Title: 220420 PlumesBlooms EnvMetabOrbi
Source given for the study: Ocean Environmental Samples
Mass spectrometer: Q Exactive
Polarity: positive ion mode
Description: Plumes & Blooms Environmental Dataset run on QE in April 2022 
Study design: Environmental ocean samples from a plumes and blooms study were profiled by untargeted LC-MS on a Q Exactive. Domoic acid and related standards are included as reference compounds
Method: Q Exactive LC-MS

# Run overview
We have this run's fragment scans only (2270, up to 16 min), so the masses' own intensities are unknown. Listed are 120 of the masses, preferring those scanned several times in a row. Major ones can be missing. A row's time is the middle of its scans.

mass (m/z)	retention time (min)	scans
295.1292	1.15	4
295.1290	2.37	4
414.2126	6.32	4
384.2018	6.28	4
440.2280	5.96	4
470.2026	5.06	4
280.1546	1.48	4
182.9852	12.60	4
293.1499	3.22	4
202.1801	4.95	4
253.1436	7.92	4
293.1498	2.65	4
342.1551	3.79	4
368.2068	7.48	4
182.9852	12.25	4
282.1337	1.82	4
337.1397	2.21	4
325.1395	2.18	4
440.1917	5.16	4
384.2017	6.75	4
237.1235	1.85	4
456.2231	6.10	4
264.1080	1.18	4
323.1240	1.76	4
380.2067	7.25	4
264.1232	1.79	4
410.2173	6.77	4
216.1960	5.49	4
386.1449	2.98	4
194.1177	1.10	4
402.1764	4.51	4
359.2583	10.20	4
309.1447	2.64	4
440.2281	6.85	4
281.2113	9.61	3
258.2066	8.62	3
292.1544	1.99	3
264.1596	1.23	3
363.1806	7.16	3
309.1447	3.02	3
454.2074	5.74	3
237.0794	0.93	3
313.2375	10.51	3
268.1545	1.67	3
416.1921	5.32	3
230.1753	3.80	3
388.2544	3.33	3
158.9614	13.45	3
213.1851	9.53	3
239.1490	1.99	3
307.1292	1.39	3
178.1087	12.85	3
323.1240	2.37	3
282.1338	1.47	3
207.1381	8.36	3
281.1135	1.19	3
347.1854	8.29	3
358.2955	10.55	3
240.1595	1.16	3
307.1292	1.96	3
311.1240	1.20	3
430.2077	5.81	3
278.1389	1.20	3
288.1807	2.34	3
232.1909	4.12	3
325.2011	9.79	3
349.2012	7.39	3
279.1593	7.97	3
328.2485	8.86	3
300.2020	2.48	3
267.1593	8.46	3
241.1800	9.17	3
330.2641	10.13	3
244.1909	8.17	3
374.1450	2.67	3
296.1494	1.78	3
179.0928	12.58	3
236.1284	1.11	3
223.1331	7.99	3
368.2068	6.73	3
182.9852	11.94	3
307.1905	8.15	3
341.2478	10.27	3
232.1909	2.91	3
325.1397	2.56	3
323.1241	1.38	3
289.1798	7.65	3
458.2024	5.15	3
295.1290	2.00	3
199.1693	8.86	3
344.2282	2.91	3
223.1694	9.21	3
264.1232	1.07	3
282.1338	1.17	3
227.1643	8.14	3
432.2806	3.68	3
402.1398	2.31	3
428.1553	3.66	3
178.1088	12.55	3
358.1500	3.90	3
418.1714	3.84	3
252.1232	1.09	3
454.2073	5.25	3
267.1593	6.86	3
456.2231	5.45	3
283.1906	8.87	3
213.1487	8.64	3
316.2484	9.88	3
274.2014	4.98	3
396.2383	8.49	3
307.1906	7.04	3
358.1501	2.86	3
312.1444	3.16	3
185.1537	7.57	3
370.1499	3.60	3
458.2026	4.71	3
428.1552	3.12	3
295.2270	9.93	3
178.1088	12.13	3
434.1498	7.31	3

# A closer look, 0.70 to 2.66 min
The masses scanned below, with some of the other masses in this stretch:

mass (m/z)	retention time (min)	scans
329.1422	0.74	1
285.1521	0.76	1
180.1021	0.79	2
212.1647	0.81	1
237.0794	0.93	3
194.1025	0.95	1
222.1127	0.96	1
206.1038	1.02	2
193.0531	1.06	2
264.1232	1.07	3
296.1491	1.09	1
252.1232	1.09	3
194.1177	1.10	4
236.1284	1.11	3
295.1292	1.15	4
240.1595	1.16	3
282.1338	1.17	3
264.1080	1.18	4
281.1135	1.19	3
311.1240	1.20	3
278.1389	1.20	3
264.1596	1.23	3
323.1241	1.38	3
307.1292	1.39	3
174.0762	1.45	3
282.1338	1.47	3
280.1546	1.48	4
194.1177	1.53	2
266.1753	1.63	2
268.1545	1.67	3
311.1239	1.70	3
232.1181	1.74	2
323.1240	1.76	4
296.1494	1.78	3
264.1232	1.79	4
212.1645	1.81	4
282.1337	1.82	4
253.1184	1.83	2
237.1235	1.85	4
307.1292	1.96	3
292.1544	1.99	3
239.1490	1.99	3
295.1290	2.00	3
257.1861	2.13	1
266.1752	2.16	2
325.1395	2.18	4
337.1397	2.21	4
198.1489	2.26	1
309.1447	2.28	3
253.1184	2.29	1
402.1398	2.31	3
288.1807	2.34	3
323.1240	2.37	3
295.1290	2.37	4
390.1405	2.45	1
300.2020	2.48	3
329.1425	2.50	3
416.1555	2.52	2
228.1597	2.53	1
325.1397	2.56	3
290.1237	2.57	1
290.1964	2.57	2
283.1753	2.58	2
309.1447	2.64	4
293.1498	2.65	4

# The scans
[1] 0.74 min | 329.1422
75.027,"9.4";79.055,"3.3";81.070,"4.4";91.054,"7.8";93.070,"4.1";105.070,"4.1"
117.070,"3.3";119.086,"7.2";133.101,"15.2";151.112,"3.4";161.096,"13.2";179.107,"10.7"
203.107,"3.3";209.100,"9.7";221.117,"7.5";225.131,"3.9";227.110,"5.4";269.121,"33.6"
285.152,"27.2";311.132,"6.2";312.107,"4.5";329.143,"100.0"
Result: Neutral losses: H2O to 311.132, CO2 to 285.152, C2H4O2 to 269.121. Formula candidates: C16H25O5S+, score 0.83. If C16H25O5S+: assigned ions: 311.132 C16H23O4S+, 285.152 C15H25O3S+, 269.121 C14H21O3S+, 227.110 C12H19O2S+, 225.131 C13H21OS+, 221.117 C13H17O3+, 209.100 C12H17OS+, 203.107 C13H15O2+, 179.107 C11H15O2+, 161.096 C11H13O+, 151.112 C10H15O+, 119.086 C9H11+, 117.070 C9H9+, 105.070 C8H9+, 93.070 C7H9+, 91.054 C7H7+, 81.070 C6H9+, 79.055 C6H7+, 75.027 C3H7S+.

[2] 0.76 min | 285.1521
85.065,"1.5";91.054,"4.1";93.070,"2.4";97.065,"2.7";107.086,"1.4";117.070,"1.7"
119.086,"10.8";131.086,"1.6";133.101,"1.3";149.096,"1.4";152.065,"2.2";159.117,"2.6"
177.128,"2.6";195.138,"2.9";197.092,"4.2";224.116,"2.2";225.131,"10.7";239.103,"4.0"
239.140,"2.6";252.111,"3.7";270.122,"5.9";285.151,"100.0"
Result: Ion formula probably C15H25O3S+.
Assigned peaks:
- 85.065 C5H9O+
- 91.054 C7H7+
- 93.070 C7H9+
- 97.065 C6H9O+
- 107.086 C8H11+
- 117.070 C9H9+
- 119.086 C9H11+
- 131.086 C10H11+
- 149.096 C10H13O+
- 152.065 C9H12S+•
- 159.117 C12H15+
- 177.128 C12H17O+
- 195.138 C12H19O2+
- 225.131 C13H21OS+
- 285.151 C15H25O3S+ precursor

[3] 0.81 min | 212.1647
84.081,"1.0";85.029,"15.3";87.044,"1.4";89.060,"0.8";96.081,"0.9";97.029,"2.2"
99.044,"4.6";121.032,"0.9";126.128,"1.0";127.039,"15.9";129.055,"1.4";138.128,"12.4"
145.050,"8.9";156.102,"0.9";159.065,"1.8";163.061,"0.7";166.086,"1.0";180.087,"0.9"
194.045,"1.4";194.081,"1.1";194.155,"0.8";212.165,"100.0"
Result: Fragments with one fitting formula: 156.102 C8H14NO2+, 138.128 C9H16N+, 126.128 C8H16N+, 99.044 C5H7O2+, 97.029 C5H5O2+, 96.081 C6H10N+, 87.044 C4H7O2+, 85.029 C4H5O2+, 84.081 C5H10N+.

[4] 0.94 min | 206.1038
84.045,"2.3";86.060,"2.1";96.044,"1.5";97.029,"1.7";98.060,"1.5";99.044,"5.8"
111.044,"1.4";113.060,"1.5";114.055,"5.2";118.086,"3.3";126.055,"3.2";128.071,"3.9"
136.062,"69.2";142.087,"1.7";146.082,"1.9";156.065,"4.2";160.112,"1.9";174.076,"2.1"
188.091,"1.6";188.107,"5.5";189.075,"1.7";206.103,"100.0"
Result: Fragments with one fitting formula: 136.062 C5H6N5+. Formula candidates: C9H12N5O+, score 0.60.

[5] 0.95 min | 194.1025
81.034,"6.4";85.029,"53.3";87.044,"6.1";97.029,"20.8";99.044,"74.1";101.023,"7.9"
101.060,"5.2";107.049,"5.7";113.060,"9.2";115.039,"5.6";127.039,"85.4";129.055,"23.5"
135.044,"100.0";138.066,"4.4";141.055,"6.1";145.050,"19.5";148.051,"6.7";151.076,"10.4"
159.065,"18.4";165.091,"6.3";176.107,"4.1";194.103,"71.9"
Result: C7H16NO5+; most likely C7H12O5 as [M+NH4]+. No structure assigned.
Assigned peaks:
- 81.034 C5H5O+
- 85.029 C4H5O2+
- 87.044 C4H7O2+
- 97.029 C5H5O2+
- 99.044 C5H7O2+
- 101.023 C4H5O3+
- 101.060 C5H9O2+
- 113.060 C6H9O2+
- 115.039 C5H7O3+
- 127.039 C6H7O3+
- 129.055 C6H9O3+
- 141.055 C7H9O3+
- 145.050 C6H9O4+
- 159.065 C7H11O4+
- 194.103 C7H16NO5+ precursor

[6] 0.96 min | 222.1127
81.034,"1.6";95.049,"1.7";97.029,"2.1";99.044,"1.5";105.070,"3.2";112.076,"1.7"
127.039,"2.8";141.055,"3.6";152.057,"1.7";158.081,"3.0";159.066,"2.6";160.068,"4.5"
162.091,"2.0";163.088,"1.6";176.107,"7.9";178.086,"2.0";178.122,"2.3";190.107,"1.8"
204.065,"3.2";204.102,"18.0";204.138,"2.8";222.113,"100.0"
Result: Composition C12H16NO3+; not identified further.
Assigned peaks:
- 81.034 C5H5O+
- 95.049 C6H7O+
- 97.029 C5H5O2+
- 99.044 C5H7O2+
- 105.070 C8H9+
- 112.076 C6H10NO+
- 127.039 C6H7O3+
- 141.055 C7H9O3+
- 158.081 C7H12NO3+
- 162.091 C10H12NO+
- 176.107 C11H14NO+
- 178.086 C10H12NO2+
- 178.122 C11H16NO+
- 204.102 C12H14NO2+
- 222.113 C12H16NO3+ precursor

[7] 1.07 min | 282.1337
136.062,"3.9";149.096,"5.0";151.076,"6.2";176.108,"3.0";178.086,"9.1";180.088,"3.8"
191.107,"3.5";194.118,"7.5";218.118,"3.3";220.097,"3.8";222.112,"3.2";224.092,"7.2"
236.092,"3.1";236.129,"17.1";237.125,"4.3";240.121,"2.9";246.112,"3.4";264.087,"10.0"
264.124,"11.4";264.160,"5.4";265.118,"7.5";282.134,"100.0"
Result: C14H20NO5+; most likely C14H19NO5 as [M+H]+. No structure assigned.
Assigned peaks:
- 149.096 C10H13O+
- 151.076 C9H11O2+
- 176.108 C11H14NO+
- 178.086 C10H12NO2+
- 191.107 C12H15O2+
- 194.118 C11H16NO2+
- 218.118 C13H16NO2+
- 220.097 C12H14NO3+
- 222.112 C12H16NO3+
- 224.092 C11H14NO4+
- 236.092 C12H14NO4+
- 236.129 C13H18NO3+
- 246.112 C14H16NO3+
- 264.124 C14H18NO4+
- 282.134 C14H20NO5+ precursor

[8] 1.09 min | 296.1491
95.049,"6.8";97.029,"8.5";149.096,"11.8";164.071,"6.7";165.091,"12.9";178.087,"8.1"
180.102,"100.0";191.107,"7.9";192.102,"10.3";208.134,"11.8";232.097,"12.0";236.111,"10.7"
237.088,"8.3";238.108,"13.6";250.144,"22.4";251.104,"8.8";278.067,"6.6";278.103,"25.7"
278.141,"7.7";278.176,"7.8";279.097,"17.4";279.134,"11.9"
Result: C15H22NO5+; most likely C15H21NO5 as [M+H]+. No structure assigned.
Assigned peaks:
- 95.049 C6H7O+
- 97.029 C5H5O2+
- 149.096 C10H13O+
- 164.071 C9H10NO2+
- 165.091 C10H13O2+
- 178.087 C10H12NO2+
- 180.102 C10H14NO2+
- 191.107 C12H15O2+
- 192.102 C11H14NO2+
- 208.134 C12H18NO2+
- 232.097 C13H14NO3+
- 238.108 C12H16NO4+
- 250.144 C14H20NO3+

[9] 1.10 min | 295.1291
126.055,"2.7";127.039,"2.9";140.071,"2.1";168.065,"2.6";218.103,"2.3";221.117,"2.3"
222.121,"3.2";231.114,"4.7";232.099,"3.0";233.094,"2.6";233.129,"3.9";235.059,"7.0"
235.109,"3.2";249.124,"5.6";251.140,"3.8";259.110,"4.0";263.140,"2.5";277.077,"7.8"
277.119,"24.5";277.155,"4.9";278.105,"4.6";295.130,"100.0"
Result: Composition C14H19N2O5+; not identified further.
Assigned peaks:
- 126.055 C6H8NO2+
- 127.039 C6H7O3+
- 140.071 C7H10NO2+
- 168.065 C8H10NO3+
- 218.103 C9H16NO5+
- 221.117 C13H17O3+
- 233.129 C13H17N2O2+
- 235.109 C12H15N2O3+
- 249.124 C13H17N2O3+
- 251.140 C13H19N2O3+
- 277.119 C14H17N2O4+
- 295.130 C14H19N2O5+ precursor

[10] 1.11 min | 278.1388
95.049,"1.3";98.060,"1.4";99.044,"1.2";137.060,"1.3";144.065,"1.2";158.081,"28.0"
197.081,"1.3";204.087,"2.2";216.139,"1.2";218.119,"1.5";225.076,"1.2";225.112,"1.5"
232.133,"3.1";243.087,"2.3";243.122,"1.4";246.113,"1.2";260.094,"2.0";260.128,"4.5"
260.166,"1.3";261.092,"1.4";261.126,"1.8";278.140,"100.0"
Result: Composition C15H20NO4+; not identified further.
Assigned peaks:
- 95.049 C6H7O+
- 98.060 C5H8NO+
- 99.044 C5H7O2+
- 137.060 C8H9O2+
- 144.065 C6H10NO3+
- 158.081 C7H12NO3+
- 197.081 C10H13O4+
- 216.139 C14H18NO+
- 225.112 C12H17O4+
- 232.133 C14H18NO2+
- 246.113 C14H16NO3+
- 260.128 C15H18NO3+
- 278.140 C15H20NO4+ precursor

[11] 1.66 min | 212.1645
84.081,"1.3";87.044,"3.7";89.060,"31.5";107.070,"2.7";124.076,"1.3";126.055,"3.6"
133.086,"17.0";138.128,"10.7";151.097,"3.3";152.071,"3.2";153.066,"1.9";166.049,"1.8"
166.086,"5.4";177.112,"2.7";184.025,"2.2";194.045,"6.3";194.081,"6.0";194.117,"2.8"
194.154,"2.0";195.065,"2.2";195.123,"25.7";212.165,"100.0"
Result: Ion formula probably C12H22NO2+.

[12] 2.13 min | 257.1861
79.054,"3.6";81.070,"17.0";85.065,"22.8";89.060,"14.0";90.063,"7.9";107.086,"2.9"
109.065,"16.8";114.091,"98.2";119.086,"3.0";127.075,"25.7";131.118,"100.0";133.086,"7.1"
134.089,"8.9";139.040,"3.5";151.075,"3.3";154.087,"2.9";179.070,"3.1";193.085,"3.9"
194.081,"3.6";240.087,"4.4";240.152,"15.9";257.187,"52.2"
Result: Ion formula probably C13H25N2O3+.
Assigned peaks:
- 81.070 C6H9+
- 85.065 C5H9O+
- 109.065 C7H9O+
- 114.091 C6H12NO+
- 127.075 C7H11O2+
- 131.118 C6H15N2O+
- 257.187 C13H25N2O3+ precursor

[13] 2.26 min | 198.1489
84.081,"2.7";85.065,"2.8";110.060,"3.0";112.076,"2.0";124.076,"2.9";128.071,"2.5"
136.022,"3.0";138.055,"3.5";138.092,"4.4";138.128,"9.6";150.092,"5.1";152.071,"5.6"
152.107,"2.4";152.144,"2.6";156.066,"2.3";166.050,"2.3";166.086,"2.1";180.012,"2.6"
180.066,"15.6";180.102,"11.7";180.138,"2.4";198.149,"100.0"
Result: Composition C11H20NO2+; not identified further.

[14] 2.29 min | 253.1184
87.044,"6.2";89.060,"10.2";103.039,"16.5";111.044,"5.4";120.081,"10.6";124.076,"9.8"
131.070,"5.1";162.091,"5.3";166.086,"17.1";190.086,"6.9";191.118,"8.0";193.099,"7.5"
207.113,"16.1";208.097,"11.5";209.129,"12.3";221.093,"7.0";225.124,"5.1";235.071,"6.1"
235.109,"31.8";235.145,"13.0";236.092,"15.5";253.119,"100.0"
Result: Tentatively Ser-phe, NC(CO)C(=O)NC(Cc1ccccc1)C(=O)O or a related isomer (C12H16N2O4, [M+H]+). Class: Carboxylic acids and derivatives.
Assigned peaks:
- 87.044 C4H7O2+
- 89.060 C4H9O2+
- 103.039 C4H7O3+
- 111.044 C6H7O2+
- 120.081 C8H10N+
- 124.076 C7H10NO+
- 131.070 C6H11O3+
- 162.091 C10H12NO+
- 166.086 C9H12NO2+
- 190.086 C11H12NO2+
- 191.118 C11H15N2O+
- 207.113 C11H15N2O2+
- 208.097 C11H14NO3+
- 209.129 C11H17N2O2+
- 221.093 C11H13N2O3+
- 225.124 C11H17N2O3+
- 235.109 C12H15N2O3+
- 236.092 C12H14NO4+
- 253.119 C12H17N2O4+ precursor

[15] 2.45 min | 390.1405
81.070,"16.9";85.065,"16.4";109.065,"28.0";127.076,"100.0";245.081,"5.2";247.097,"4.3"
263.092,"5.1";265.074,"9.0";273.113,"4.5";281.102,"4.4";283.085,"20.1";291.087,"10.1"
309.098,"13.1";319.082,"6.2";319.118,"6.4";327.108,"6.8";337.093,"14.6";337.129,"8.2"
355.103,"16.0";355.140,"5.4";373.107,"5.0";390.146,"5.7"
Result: C16H24NO10+; most likely C16H20O10 as [M+NH4]+. No structure assigned.
Assigned peaks:
- 81.070 C6H9+
- 85.065 C5H9O+
- 109.065 C7H9O+
- 127.076 C7H11O2+
- 245.081 C14H13O4+
- 247.097 C14H15O4+
- 263.092 C14H15O5+
- 281.102 C14H17O6+
- 291.087 C15H15O6+
- 309.098 C15H17O7+
- 319.082 C16H15O7+
- 327.108 C15H19O8+
- 337.093 C16H17O8+
- 355.103 C16H19O9+

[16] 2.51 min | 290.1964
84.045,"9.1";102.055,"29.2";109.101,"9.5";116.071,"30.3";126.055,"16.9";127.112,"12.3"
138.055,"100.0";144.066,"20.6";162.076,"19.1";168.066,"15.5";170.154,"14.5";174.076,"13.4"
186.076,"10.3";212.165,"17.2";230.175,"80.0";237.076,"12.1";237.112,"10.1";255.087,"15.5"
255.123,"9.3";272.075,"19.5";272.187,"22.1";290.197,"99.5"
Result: C14H28NO5+; most likely C14H27NO5 as [M+H]+. No structure assigned.
Assigned peaks:
- 84.045 C4H6NO+
- 102.055 C4H8NO2+
- 109.101 C8H13+
- 116.071 C5H10NO2+
- 126.055 C6H8NO2+
- 127.112 C8H15O+
- 138.055 C7H8NO2+
- 144.066 C6H10NO3+
- 162.076 C6H12NO4+
- 170.154 C10H20NO+
- 174.076 C7H12NO4+
- 212.165 C12H22NO2+
- 230.175 C12H24NO3+
- 290.197 C14H28NO5+ precursor

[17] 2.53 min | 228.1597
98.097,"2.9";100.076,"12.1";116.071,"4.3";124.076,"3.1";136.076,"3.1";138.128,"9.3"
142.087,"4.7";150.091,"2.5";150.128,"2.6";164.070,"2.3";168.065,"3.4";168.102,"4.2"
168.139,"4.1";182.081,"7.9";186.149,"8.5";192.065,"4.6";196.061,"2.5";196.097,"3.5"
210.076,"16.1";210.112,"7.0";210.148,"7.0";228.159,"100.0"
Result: C12H22NO3+; most likely C12H21NO3 as [M+H]+. No structure assigned.
Assigned peaks:
- 98.097 C6H12N+
- 100.076 C5H10NO+
- 116.071 C5H10NO2+
- 124.076 C7H10NO+
- 138.128 C9H16N+
- 142.087 C7H12NO2+
- 150.091 C9H12NO+
- 150.128 C10H16N+
- 168.102 C9H14NO2+
- 168.139 C10H18NO+
- 186.149 C10H20NO2+
- 228.159 C12H22NO3+ precursor

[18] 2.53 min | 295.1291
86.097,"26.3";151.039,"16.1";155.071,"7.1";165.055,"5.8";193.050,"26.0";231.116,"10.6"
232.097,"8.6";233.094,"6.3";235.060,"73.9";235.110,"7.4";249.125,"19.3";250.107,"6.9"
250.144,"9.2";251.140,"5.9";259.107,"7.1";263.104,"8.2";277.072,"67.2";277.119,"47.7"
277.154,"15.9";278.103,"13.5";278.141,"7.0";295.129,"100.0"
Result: Composition C14H19N2O5+; not identified further.
Assigned peaks:
- 86.097 C5H12N+
- 151.039 C8H7O3+
- 155.071 C8H11O3+
- 165.055 C9H9O3+
- 193.050 C10H9O4+
- 232.097 C13H14NO3+
- 235.060 C12H11O5+
- 250.107 C13H16NO4+
- 251.140 C13H19N2O3+
- 263.104 C13H15N2O4+
- 277.119 C14H17N2O4+
- 278.103 C14H16NO5+
- 295.129 C14H19N2O5+ precursor
Structure candidates for C14H18N2O5 [M+H]+, most likely first:
- NC(=O)CCC(NC(Cc1ccccc1)C(=O)O)C(=O)O 16%
- Glutamylphenylalanine, NC(CCC(=O)NC(Cc1ccccc1)C(=O)O)C(=O)O 4%
- not listed 80%

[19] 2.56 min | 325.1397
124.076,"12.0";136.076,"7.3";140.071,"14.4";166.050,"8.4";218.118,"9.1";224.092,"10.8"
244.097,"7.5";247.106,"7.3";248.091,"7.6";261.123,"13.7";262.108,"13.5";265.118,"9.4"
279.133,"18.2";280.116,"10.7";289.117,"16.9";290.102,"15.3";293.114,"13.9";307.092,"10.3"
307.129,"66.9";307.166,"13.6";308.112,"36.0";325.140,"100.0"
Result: Composition C15H21N2O6+; not identified further.
Assigned peaks:
- 124.076 C7H10NO+
- 136.076 C8H10NO+
- 140.071 C7H10NO2+
- 166.050 C8H8NO3+
- 218.118 C13H16NO2+
- 224.092 C11H14NO4+
- 244.097 C14H14NO3+
- 248.091 C13H14NO4+
- 261.123 C14H17N2O3+
- 262.108 C14H16NO4+
- 265.118 C13H17N2O4+
- 279.133 C14H19N2O4+
- 290.102 C15H16NO5+
- 293.114 C14H17N2O5+
- 307.129 C15H19N2O5+
- 325.140 C15H21N2O6+ precursor

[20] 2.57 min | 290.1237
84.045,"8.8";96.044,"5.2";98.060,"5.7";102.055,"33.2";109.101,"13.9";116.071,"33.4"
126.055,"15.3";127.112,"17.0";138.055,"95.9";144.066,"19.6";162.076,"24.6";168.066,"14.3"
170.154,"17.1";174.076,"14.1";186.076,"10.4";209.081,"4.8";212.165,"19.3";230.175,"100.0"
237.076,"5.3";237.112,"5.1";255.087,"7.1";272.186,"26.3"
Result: Ion formula probably C12H20NO7+.
Assigned peaks:
- 84.045 C4H6NO+
- 96.044 C5H6NO+
- 98.060 C5H8NO+
- 102.055 C4H8NO2+
- 109.101 C8H13+
- 116.071 C5H10NO2+
- 126.055 C6H8NO2+
- 127.112 C8H15O+
- 138.055 C7H8NO2+
- 144.066 C6H10NO3+
- 162.076 C6H12NO4+
- 168.066 C8H10NO3+
- 174.076 C7H12NO4+
- 186.076 C8H12NO4+
- 209.081 C11H13O4+
- 237.076 C12H13O5+
- 255.087 C12H15O6+

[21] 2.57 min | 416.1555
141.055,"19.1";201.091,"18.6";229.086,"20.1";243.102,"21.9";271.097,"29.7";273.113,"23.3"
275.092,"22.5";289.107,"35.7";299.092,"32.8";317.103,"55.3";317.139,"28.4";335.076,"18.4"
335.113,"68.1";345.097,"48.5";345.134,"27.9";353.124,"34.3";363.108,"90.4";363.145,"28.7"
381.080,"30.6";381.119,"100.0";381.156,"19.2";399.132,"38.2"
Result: C18H26NO10+; most likely C18H22O10 as [M+NH4]+. No structure assigned.
Assigned peaks:
- 141.055 C7H9O3+
- 201.091 C13H13O2+
- 243.102 C15H15O3+
- 271.097 C16H15O4+
- 273.113 C16H17O4+
- 275.092 C15H15O5+
- 289.107 C16H17O5+
- 299.092 C17H15O5+
- 317.103 C17H17O6+
- 335.076 C16H15O8+
- 335.113 C17H19O7+
- 345.097 C18H17O7+
- 353.124 C17H21O8+
- 363.108 C18H19O8+
- 381.119 C18H21O9+

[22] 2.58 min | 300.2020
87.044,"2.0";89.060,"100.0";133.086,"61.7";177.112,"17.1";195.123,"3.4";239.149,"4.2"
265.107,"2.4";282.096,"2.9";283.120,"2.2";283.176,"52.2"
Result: C12H26O7, seen as [M+NH4]+; assigned to Hexaethylene glycol, OCCOCCOCCOCCOCCOCCO. Class: Organooxygen compounds.
Assigned peaks:
- 89.060 C4H9O2+ (*CCOCCO)
- 239.149 C10H23O6+ (*OCCOCCOCCOCCOCCO)
- 283.176 C12H27O7+
Structure candidates for C12H26O7 [M+NH4]+, most likely first:
- Hexaethylene glycol, OCCOCCOCCOCCOCCOCCO 95%
- not listed 5%

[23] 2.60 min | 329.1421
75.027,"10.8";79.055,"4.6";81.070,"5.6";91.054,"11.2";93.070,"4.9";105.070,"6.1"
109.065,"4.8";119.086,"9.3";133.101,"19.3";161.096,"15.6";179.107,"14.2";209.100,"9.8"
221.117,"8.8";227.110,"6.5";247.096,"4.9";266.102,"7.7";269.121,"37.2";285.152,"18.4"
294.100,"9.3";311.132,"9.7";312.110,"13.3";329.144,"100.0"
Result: Neutral losses: H2O to 311.132, CO2 to 285.152, C2H4O2 to 269.121. Formula candidates: C16H25O5S+, score 0.85. The first would be C16H24O5S as [M+H]+. If C16H25O5S+: assigned product ions: 311.132 C16H23O4S+, 285.152 C15H25O3S+, 269.121 C14H21O3S+, 227.110 C12H19O2S+, 221.117 C13H17O3+, 209.100 C12H17OS+, 179.107 C11H15O2+, 161.096 C11H13O+, 119.086 C9H11+, 109.065 C7H9O+, 105.070 C8H9+, 93.070 C7H9+, 91.054 C7H7+, 81.070 C6H9+, 79.055 C6H7+, 75.027 C3H7S+.

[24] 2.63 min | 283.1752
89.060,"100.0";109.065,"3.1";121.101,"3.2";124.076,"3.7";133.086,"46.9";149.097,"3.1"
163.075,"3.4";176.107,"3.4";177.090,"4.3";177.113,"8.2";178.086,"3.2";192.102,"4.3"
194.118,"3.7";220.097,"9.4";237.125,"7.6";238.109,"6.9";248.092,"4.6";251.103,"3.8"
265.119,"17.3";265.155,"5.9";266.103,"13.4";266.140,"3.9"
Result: Fragments with one fitting formula: 89.060 C4H9O2+. Formula candidates: C12H27O7+, score 0.15.

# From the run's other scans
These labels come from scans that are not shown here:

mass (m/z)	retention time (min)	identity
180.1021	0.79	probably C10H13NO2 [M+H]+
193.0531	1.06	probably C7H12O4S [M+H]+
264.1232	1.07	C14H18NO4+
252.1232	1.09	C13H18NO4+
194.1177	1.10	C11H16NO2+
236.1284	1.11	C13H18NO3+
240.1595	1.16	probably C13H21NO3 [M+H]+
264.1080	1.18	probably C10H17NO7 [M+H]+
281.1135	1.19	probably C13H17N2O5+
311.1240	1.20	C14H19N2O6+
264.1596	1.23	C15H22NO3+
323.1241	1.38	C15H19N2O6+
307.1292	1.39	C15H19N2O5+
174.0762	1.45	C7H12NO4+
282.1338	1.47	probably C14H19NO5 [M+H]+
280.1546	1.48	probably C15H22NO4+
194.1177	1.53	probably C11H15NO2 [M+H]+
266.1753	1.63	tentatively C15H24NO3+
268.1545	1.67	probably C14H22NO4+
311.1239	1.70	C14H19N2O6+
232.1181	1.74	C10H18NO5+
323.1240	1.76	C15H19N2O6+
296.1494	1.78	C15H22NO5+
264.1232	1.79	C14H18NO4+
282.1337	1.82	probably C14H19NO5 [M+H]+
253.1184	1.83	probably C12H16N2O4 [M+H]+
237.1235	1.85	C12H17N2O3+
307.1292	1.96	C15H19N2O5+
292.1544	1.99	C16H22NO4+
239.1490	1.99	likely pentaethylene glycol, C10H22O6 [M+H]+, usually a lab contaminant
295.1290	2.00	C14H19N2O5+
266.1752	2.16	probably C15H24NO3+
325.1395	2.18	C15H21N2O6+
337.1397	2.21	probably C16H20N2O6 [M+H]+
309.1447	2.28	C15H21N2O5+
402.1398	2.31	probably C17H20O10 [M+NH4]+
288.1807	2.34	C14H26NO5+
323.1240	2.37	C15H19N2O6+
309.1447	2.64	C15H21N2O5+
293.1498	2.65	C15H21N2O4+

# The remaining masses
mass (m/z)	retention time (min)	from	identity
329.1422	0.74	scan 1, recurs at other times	unknown (perhaps background, or a peak's tail)
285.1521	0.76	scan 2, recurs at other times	tentatively C15H25O3S+ (perhaps background, or a peak's tail)
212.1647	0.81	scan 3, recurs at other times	unknown (perhaps background, or a peak's tail)
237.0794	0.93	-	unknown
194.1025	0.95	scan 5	probably C7H12O5 [M+NH4]+
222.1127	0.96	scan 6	C12H16NO3+
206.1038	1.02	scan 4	unknown
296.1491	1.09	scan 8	probably C15H21NO5 [M+H]+
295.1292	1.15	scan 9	C14H19N2O5+
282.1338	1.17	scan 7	probably C14H19NO5 [M+H]+
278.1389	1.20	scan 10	C15H20NO4+
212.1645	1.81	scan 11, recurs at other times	tentatively C12H22NO2+ (perhaps background, or a peak's tail)
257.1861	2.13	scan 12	tentatively C13H25N2O3+
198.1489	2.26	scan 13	probably C11H20NO2+
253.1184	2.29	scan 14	tentatively Ser-phe or an isomer, C12H16N2O4 [M+H]+
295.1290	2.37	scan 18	C14H19N2O5+
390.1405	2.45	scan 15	probably C16H20O10 [M+NH4]+
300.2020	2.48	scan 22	Hexaethylene glycol, C12H26O7 [M+NH4]+, usually a lab contaminant
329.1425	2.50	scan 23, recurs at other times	unknown (perhaps background, or a peak's tail)
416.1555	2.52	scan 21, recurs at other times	probably C18H22O10 [M+NH4]+ (perhaps background, or a peak's tail)
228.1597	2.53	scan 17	probably C12H21NO3 [M+H]+
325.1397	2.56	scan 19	C15H21N2O6+
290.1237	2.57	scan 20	tentatively C12H20NO7+
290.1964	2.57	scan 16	probably C14H27NO5 [M+H]+
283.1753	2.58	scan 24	unknown